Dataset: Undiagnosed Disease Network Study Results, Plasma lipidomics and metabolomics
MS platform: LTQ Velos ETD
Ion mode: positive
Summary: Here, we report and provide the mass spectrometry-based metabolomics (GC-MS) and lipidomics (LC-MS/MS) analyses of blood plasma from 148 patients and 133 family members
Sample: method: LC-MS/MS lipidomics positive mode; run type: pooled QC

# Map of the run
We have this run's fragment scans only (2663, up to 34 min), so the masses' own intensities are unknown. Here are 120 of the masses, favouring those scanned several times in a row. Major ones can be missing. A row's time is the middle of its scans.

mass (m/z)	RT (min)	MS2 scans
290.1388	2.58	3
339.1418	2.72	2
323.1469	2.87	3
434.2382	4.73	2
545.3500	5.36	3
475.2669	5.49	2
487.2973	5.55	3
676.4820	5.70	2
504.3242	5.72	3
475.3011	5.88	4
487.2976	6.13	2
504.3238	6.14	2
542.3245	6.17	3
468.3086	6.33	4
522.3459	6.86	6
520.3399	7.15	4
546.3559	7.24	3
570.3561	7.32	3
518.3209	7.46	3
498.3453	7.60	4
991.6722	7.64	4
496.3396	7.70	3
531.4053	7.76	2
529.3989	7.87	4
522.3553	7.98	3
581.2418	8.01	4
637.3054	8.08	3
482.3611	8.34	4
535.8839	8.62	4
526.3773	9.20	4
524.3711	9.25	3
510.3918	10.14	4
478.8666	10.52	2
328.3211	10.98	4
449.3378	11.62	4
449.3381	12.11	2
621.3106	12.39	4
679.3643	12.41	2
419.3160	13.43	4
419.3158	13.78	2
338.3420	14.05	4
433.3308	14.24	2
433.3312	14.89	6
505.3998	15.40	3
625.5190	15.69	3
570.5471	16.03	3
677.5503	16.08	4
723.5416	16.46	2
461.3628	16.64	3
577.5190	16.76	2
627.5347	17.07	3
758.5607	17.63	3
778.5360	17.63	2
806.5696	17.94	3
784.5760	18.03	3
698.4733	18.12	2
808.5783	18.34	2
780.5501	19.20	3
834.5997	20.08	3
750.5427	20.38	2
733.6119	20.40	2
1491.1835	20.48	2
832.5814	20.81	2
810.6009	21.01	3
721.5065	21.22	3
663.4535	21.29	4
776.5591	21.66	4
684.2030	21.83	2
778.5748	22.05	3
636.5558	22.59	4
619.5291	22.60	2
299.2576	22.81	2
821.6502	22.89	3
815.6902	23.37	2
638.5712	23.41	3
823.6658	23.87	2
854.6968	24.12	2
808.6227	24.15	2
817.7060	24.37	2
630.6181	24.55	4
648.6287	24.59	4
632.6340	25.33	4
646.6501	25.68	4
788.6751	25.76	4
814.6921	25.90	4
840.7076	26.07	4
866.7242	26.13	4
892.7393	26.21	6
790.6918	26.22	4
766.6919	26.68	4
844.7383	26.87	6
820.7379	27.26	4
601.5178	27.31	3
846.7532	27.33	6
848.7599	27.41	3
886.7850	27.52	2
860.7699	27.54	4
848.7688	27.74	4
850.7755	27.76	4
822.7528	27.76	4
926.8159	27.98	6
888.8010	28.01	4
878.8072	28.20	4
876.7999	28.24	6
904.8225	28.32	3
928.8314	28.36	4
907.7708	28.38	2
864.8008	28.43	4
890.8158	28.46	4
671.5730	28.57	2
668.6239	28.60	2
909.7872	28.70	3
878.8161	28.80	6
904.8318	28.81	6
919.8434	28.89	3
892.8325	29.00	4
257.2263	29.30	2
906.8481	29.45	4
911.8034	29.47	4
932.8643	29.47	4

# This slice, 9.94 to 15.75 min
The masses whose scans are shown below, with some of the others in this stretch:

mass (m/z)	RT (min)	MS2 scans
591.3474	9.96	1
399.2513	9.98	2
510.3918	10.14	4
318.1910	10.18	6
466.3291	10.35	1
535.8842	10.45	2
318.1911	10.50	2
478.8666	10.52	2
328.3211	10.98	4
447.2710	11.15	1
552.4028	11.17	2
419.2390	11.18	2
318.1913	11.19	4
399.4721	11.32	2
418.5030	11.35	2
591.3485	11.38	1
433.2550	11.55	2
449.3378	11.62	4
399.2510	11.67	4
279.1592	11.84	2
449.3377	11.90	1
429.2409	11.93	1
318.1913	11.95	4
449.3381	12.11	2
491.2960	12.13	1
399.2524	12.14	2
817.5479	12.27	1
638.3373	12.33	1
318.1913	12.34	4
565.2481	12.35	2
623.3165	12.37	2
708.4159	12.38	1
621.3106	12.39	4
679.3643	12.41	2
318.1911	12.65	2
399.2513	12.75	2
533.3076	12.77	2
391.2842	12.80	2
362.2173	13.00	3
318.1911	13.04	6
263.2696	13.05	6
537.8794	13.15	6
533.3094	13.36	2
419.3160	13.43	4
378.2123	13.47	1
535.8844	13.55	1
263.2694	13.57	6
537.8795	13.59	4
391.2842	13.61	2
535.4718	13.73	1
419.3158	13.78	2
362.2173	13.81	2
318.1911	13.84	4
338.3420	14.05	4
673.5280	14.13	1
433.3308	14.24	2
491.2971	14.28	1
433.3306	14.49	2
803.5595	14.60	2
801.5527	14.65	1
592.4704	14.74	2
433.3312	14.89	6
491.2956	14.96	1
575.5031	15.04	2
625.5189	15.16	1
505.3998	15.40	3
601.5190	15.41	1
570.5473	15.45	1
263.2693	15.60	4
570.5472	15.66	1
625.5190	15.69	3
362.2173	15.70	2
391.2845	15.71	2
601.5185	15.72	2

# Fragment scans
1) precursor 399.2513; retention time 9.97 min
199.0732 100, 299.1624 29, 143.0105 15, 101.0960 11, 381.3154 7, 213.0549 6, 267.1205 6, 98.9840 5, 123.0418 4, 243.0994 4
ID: Tentative: Tri(butoxyethyl)phosphate (C18H39O7P, [M+H]+), CCCCOCCOP(=O)(OCCOCCCC)OCCOCCCC, or a close isomer.
Assigned peaks:
299.1624 C12H28O6P+
243.0994 C8H20O6P+
199.0732 C6H16O5P+
143.0105 C2H8O5P+
101.0960 C6H13O+
98.9840 H4O4P+

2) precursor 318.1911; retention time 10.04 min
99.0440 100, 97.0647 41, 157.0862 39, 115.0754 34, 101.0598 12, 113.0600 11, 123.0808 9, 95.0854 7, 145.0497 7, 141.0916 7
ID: Ion C15H28NO6+, likely [M+NH4]+ of C15H24O6; structure open. Confidence 0.93.
Assigned peaks:
157.0862 C8H13O3+
145.0497 C6H9O4+
141.0916 C8H13O2+
123.0808 C8H11O+
115.0754 C6H11O2+
113.0600 C6H9O2+
101.0598 C5H9O2+
99.0440 C5H7O2+
97.0647 C6H9O+
95.0854 C7H11+

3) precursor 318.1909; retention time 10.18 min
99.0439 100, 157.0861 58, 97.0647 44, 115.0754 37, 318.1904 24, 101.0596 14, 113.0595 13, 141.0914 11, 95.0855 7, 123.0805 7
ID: Composition C15H28NO6+; not identified further. Confidence 0.99.
Assigned peaks:
318.1904 C15H28NO6+ (precursor)
157.0861 C8H13O3+
141.0914 C8H13O2+
123.0805 C8H11O+
115.0754 C6H11O2+
113.0595 C6H9O2+
101.0596 C5H9O2+
99.0439 C5H7O2+
97.0647 C6H9O+
95.0855 C7H11+

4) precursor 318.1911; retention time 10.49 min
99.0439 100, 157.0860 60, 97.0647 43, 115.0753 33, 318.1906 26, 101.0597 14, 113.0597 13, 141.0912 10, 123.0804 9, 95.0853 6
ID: Composition C15H28NO6+; not identified further. Confidence 0.99.
Assigned peaks:
318.1906 C15H28NO6+ (precursor)
157.0860 C8H13O3+
141.0912 C8H13O2+
123.0804 C8H11O+
115.0753 C6H11O2+
113.0597 C6H9O2+
101.0597 C5H9O2+
99.0439 C5H7O2+
97.0647 C6H9O+
95.0853 C7H11+

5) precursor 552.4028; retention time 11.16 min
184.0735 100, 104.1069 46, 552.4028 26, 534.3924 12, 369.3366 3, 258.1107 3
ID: LPC 20:0, C28H58NO7P, [M+H]+; lysophosphatidylcholine by its class-specific fragments.
Assigned peaks:
552.4028 C28H59NO7P+ (precursor)
534.3924 C28H57NO6P+ (loss of H2O)
184.0735 C5H15NO4P+
104.1069 C5H14NO+

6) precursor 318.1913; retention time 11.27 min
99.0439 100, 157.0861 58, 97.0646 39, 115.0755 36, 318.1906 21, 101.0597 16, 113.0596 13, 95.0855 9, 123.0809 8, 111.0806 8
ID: Composition C15H28NO6+; not identified further. Confidence 0.98.
Assigned peaks:
318.1906 C15H28NO6+ (precursor)
157.0861 C8H13O3+
123.0809 C8H11O+
115.0755 C6H11O2+
113.0596 C6H9O2+
111.0806 C7H11O+
101.0597 C5H9O2+
99.0439 C5H7O2+
97.0646 C6H9O+
95.0855 C7H11+

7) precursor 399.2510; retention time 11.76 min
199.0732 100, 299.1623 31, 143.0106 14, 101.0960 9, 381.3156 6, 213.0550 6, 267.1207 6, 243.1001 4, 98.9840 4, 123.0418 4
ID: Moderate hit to Tri(butoxyethyl)phosphate, CCCCOCCOP(=O)(OCCOCCCC)OCCOCCCC; C18H39O7P as [M+H]+. The formula is firmer than the structure.
Assigned peaks:
299.1623 C12H28O6P+
243.1001 C8H20O6P+
199.0732 C6H16O5P+
143.0106 C2H8O5P+
101.0960 C6H13O+
98.9840 H4O4P+

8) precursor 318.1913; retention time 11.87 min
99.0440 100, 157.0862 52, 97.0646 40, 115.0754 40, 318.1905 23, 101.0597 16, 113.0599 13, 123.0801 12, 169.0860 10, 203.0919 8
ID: Composition C15H28NO6+; not identified further. Confidence 0.99.
Assigned peaks:
318.1905 C15H28NO6+ (precursor)
203.0919 C9H15O5+
169.0860 C9H13O3+
157.0862 C8H13O3+
123.0801 C8H11O+
115.0754 C6H11O2+
113.0599 C6H9O2+
101.0597 C5H9O2+
99.0440 C5H7O2+
97.0646 C6H9O+

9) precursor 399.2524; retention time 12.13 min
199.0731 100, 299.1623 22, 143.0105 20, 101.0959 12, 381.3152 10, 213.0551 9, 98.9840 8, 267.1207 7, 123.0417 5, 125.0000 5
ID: Formula C18H39O7P, ion [M+H]+. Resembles Tri(butoxyethyl)phosphate (CCCCOCCOP(=O)(OCCOCCCC)OCCOCCCC) but not peak for peak; possibly an isomer.
Assigned peaks:
299.1623 C12H28O6P+
199.0731 C6H16O5P+
143.0105 C2H8O5P+
125.0000 C2H6O4P+
101.0959 C6H13O+
98.9840 H4O4P+

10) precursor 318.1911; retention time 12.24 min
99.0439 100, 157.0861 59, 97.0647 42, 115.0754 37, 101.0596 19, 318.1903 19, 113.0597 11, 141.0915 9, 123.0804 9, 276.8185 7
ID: Ion C15H28NO6+, likely [M+NH4]+ of C15H24O6; structure open. Confidence 0.93.
Assigned peaks:
318.1903 C15H28NO6+ (precursor)
157.0861 C8H13O3+
141.0915 C8H13O2+
123.0804 C8H11O+
115.0754 C6H11O2+
113.0597 C6H9O2+
101.0596 C5H9O2+
99.0439 C5H7O2+
97.0647 C6H9O+

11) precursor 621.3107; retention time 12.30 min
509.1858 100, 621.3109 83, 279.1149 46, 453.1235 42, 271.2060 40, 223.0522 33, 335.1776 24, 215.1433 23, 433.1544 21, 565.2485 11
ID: Ion C33H51O7P2+, likely [M+H]+ of C33H50O7P2; structure open. Confidence 0.96.
Assigned peaks:
621.3109 C33H51O7P2+ (precursor)
565.2485 C29H43O7P2+ (loss of C4H8)
509.1858 C25H35O7P2+
453.1235 C21H27O7P2+
433.1544 C19H31O7P2+
335.1776 C19H28O3P+
279.1149 C15H20O3P+
271.2060 C19H27O+
223.0522 C11H12O3P+
215.1433 C15H19O+

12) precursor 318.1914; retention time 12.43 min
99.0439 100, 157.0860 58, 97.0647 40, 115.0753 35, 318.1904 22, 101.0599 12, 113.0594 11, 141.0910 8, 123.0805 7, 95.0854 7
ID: Ion C15H28NO6+, likely [M+NH4]+ of C15H24O6; structure open. Confidence 0.93.
Assigned peaks:
318.1904 C15H28NO6+ (precursor)
157.0860 C8H13O3+
141.0910 C8H13O2+
123.0805 C8H11O+
115.0753 C6H11O2+
113.0594 C6H9O2+
101.0599 C5H9O2+
99.0439 C5H7O2+
97.0647 C6H9O+
95.0854 C7H11+

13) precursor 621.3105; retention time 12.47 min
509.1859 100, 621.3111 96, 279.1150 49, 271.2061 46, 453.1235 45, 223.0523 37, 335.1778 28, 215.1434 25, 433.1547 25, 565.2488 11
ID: Ion C33H51O7P2+, likely [M+H]+ of C33H50O7P2; structure open. Confidence 0.96. Class: Benzene and substituted derivatives.
Assigned peaks:
621.3111 C33H51O7P2+ (precursor)
565.2488 C29H43O7P2+ (loss of C4H8)
509.1859 C25H35O7P2+
453.1235 C21H27O7P2+
433.1547 C19H31O7P2+
335.1778 C19H28O3P+
279.1150 C15H20O3P+
271.2061 C19H27O+
223.0523 C11H12O3P+
215.1434 C15H19O+

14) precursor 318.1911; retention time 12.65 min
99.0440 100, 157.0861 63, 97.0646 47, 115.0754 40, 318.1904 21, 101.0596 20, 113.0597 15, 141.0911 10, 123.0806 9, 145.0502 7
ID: Composition C15H28NO6+; not identified further. Confidence 0.99.
Assigned peaks:
318.1904 C15H28NO6+ (precursor)
157.0861 C8H13O3+
145.0502 C6H9O4+
141.0911 C8H13O2+
123.0806 C8H11O+
115.0754 C6H11O2+
113.0597 C6H9O2+
101.0596 C5H9O2+
99.0440 C5H7O2+
97.0646 C6H9O+

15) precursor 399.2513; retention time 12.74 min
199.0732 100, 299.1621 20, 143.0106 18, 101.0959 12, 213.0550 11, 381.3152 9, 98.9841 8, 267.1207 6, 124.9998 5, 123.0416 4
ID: Formula C18H39O7P, ion [M+H]+. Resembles Tri(butoxyethyl)phosphate (C(COCCCC)OP(=O)(OCCOCCCC)OCCOCCCC) but not peak for peak; possibly an isomer.
Assigned peaks:
299.1621 C12H28O6P+
199.0732 C6H16O5P+
143.0106 C2H8O5P+
124.9998 C2H6O4P+
101.0959 C6H13O+
98.9841 H4O4P+

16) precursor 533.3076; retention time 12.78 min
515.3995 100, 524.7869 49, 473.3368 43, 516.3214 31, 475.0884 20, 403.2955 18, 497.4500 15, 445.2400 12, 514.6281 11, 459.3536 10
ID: Tentative composition C28H46NaO8+. This scan alone may not settle the call.

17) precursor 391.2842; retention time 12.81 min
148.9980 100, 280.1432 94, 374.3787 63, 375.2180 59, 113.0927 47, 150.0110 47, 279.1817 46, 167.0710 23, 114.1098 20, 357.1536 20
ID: Tentative composition C24H39O4+. Some main peaks are unassigned, so the spectrum may be mixed.

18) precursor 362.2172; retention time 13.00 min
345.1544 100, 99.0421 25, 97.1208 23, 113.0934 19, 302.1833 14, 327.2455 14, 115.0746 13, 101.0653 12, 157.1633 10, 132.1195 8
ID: Composition C17H32NO7+; not identified further. This scan alone may not settle the call.

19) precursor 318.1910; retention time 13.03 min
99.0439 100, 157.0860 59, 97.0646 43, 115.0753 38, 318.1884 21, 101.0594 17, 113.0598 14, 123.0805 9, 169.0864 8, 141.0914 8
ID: Composition C15H28NO6+; not identified further. Confidence 0.99.
Assigned peaks:
318.1884 C15H28NO6+ (precursor)
169.0864 C9H13O3+
157.0860 C8H13O3+
141.0914 C8H13O2+
123.0805 C8H11O+
115.0753 C6H11O2+
113.0598 C6H9O2+
101.0594 C5H9O2+
99.0439 C5H7O2+
97.0646 C6H9O+

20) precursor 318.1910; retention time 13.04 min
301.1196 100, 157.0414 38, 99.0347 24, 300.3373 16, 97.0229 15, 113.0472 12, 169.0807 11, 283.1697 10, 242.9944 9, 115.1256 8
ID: Composition C15H28NO6+; not identified further. This scan alone may not settle the call. Some main peaks are unassigned, so the spectrum may be mixed.

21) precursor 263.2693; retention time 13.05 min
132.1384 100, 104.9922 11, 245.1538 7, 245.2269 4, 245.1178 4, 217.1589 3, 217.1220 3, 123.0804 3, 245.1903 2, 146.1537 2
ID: Tentative composition C14H35N2O2+. Confidence 0.74.
Assigned peaks:
132.1384 C7H18NO+

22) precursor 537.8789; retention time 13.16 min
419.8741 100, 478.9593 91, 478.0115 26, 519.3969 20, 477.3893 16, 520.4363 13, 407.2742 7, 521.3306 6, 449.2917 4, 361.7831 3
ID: Tentative composition C21H10BrKNO5S2+. This scan alone may not settle the call.

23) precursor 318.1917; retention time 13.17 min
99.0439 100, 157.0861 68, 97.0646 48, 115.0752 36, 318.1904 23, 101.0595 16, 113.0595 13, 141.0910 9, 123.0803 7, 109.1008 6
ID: Ion C15H28NO6+, likely [M+NH4]+ of C15H24O6; structure open. Confidence 0.93.
Assigned peaks:
318.1904 C15H28NO6+ (precursor)
157.0861 C8H13O3+
141.0910 C8H13O2+
123.0803 C8H11O+
115.0752 C6H11O2+
113.0595 C6H9O2+
109.1008 C8H13+
101.0595 C5H9O2+
99.0439 C5H7O2+
97.0646 C6H9O+

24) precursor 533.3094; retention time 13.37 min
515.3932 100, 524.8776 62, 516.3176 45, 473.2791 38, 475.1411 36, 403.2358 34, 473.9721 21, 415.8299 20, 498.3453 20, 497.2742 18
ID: Tentative composition C28H46NaO8+. This scan alone may not settle the call.

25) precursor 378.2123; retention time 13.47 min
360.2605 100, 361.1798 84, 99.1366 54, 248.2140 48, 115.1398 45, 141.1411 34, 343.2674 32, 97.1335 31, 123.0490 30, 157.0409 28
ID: Tentative composition C17H32NO8+. This scan alone may not settle the call.

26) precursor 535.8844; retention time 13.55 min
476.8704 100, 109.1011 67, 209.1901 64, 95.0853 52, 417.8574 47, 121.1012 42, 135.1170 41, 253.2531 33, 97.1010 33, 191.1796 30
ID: Likely inorganic or metal-containing ion. This scan alone may not settle the call. Confidence 0.77.

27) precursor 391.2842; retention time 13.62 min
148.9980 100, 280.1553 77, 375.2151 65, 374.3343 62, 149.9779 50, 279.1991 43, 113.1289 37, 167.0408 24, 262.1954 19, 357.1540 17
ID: Tentative composition C24H39O4+. Some main peaks are unassigned, so the spectrum may be mixed.

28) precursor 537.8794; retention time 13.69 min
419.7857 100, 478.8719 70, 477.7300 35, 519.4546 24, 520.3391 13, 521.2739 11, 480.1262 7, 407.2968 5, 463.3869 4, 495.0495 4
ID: Likely inorganic or metal-containing ion. This scan alone may not settle the call. Confidence 0.78.

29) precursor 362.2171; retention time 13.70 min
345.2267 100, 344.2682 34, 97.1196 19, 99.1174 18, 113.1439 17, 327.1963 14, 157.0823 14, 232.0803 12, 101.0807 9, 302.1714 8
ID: Composition C17H32NO7+; not identified further. This scan alone may not settle the call.

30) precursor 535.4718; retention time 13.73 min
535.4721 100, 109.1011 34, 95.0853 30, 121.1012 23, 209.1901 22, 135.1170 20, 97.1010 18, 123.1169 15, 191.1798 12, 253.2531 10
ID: Tentative composition C34H63O4+.
Assigned peaks:
535.4721 C34H63O4+ (precursor)
253.2531 C17H33O+
209.1901 C14H25O+
191.1798 C14H23+
135.1170 C10H15+
123.1169 C9H15+
121.1012 C9H13+
109.1011 C8H13+
97.1010 C7H13+
95.0853 C7H11+

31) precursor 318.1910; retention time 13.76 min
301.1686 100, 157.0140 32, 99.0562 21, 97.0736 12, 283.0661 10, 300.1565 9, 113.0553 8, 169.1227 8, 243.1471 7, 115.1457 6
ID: Composition C15H28NO6+; not identified further. This scan alone may not settle the call.

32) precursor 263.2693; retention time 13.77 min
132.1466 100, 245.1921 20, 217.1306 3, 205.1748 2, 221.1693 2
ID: Tentative composition C14H35N2O2+. This scan alone may not settle the call. Some main peaks are unassigned, so the spectrum may be mixed.

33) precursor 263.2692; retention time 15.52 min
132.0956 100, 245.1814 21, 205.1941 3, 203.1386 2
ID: Tentative composition C14H35N2O2+. This scan alone may not settle the call. Some main peaks are unassigned, so the spectrum may be mixed.

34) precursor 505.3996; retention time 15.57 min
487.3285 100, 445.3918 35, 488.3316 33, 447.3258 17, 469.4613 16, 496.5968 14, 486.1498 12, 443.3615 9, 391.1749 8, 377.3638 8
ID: Tentative composition C30H53N2O4+. This scan alone may not settle the call.

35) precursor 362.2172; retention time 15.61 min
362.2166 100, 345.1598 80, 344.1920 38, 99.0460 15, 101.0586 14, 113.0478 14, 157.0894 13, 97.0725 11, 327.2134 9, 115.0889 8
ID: Composition C17H32NO7+; not identified further. This scan alone may not settle the call.

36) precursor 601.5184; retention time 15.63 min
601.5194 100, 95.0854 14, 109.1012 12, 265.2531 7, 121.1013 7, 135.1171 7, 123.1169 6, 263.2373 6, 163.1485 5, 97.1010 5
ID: Ion C39H69O4+, likely [M+H-H2O]+ of C39H70O5; structure open. Confidence 0.83.
Assigned peaks:
601.5194 C39H69O4+ (precursor)
265.2531 C18H33O+
263.2373 C18H31O+
163.1485 C12H19+
135.1171 C10H15+
123.1169 C9H15+
121.1013 C9H13+
109.1012 C8H13+
97.1010 C7H13+
95.0854 C7H11+

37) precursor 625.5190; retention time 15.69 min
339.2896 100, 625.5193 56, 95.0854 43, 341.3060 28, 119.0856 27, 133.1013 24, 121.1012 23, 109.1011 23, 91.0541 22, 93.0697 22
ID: Tentative composition C41H69O4+. Confidence 0.76.
Assigned peaks:
625.5193 C41H69O4+ (precursor)
341.3060 C21H41O3+
339.2896 C21H39O3+
133.1013 C10H13+
121.1012 C9H13+
119.0856 C9H11+
109.1011 C8H13+
95.0854 C7H11+
93.0697 C7H9+
91.0541 C7H7+

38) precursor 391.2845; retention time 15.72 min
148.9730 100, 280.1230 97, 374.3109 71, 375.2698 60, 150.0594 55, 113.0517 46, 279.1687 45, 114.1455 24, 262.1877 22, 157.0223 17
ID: Tentative composition C24H39O4+. This scan alone may not settle the call. Some main peaks are unassigned, so the spectrum may be mixed.

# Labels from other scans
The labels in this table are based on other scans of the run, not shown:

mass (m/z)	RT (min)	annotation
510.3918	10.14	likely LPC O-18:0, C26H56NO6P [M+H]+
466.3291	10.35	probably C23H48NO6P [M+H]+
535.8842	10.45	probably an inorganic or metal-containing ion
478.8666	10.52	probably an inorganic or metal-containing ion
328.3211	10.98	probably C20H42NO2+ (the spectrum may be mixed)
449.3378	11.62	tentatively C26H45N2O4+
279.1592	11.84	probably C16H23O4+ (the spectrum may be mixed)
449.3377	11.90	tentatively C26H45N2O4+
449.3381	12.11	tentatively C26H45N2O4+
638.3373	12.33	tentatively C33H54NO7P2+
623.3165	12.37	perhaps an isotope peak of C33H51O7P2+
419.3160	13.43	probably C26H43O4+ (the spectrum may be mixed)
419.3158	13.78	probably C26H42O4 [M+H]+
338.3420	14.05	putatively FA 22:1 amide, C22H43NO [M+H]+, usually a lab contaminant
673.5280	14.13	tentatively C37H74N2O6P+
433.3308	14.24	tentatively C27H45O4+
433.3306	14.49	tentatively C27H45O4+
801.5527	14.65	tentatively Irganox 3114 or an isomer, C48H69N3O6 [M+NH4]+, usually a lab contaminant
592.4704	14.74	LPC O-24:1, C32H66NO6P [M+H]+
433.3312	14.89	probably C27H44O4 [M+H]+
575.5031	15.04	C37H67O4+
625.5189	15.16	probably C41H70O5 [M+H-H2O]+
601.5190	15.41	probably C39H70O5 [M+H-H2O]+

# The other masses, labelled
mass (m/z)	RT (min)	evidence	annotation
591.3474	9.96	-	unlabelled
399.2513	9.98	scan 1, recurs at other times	tentatively Tri(butoxyethyl)phosphate or an isomer, C18H39O7P [M+H]+, usually a lab contaminant (perhaps background, or a peak's tail)
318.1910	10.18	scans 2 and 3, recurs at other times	probably C15H24O6 [M+NH4]+ (perhaps background, or a peak's tail)
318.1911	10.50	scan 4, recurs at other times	C15H28NO6+ (perhaps background, or a peak's tail)
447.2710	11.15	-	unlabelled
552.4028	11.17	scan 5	LPC 20:0, C28H58NO7P [M+H]+
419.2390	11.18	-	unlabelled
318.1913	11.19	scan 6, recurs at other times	C15H28NO6+ (perhaps background, or a peak's tail)
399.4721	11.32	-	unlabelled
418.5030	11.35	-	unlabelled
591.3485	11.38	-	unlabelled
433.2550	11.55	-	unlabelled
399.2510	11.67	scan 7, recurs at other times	tentatively Tri(butoxyethyl)phosphate or an isomer, C18H39O7P [M+H]+, usually a lab contaminant (perhaps background, or a peak's tail)
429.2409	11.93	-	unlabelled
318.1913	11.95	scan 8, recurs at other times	C15H28NO6+ (perhaps background, or a peak's tail)
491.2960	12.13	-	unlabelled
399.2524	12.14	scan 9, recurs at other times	tentatively Tri(butoxyethyl)phosphate or an isomer, C18H39O7P [M+H]+, usually a lab contaminant (perhaps background, or a peak's tail)
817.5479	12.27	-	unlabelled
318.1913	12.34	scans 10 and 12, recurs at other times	probably C15H24O6 [M+NH4]+ (perhaps background, or a peak's tail)
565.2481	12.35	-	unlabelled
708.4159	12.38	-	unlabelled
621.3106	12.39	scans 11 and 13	probably C33H50O7P2 [M+H]+
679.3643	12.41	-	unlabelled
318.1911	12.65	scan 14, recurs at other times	C15H28NO6+ (perhaps background, or a peak's tail)
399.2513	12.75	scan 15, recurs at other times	tentatively Tri(butoxyethyl)phosphate or an isomer, C18H39O7P [M+H]+, usually a lab contaminant (perhaps background, or a peak's tail)
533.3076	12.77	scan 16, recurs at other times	tentatively C28H46NaO8+ (perhaps background, or a peak's tail)
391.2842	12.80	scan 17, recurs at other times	tentatively C24H39O4+ (the spectrum may be mixed) (perhaps background, or a peak's tail)
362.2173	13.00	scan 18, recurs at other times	probably C17H32NO7+ (perhaps background, or a peak's tail)
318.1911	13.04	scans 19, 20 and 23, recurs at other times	probably C15H24O6 [M+NH4]+ (perhaps background, or a peak's tail)
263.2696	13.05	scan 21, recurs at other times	tentatively C14H35N2O2+ (perhaps background, or a peak's tail)
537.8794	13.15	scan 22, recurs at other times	tentatively C21H10BrKNO5S2+ (perhaps background, or a peak's tail)
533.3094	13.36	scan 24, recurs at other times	tentatively C28H46NaO8+ (perhaps background, or a peak's tail)
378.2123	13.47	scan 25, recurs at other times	tentatively C17H32NO8+ (perhaps background, or a peak's tail)
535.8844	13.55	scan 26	probably an inorganic or metal-containing ion
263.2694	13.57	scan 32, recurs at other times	tentatively C14H35N2O2+ (the spectrum may be mixed) (perhaps background, or a peak's tail)
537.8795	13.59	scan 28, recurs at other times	probably an inorganic or metal-containing ion (perhaps background, or a peak's tail)
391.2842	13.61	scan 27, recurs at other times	tentatively C24H39O4+ (the spectrum may be mixed) (perhaps background, or a peak's tail)
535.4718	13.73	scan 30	tentatively C34H63O4+
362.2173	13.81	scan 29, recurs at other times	probably C17H32NO7+ (perhaps background, or a peak's tail)
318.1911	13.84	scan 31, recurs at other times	probably C15H28NO6+ (perhaps background, or a peak's tail)
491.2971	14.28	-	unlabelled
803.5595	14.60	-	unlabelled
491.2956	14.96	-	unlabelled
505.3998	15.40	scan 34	tentatively C30H53N2O4+
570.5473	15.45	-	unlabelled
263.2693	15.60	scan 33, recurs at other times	tentatively C14H35N2O2+ (the spectrum may be mixed) (perhaps background, or a peak's tail)
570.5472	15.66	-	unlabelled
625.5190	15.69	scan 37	tentatively C41H69O4+
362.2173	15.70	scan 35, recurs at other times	probably C17H32NO7+ (perhaps background, or a peak's tail)
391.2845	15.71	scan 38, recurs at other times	tentatively C24H39O4+ (the spectrum may be mixed) (perhaps background, or a peak's tail)
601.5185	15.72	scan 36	probably C39H70O5 [M+H-H2O]+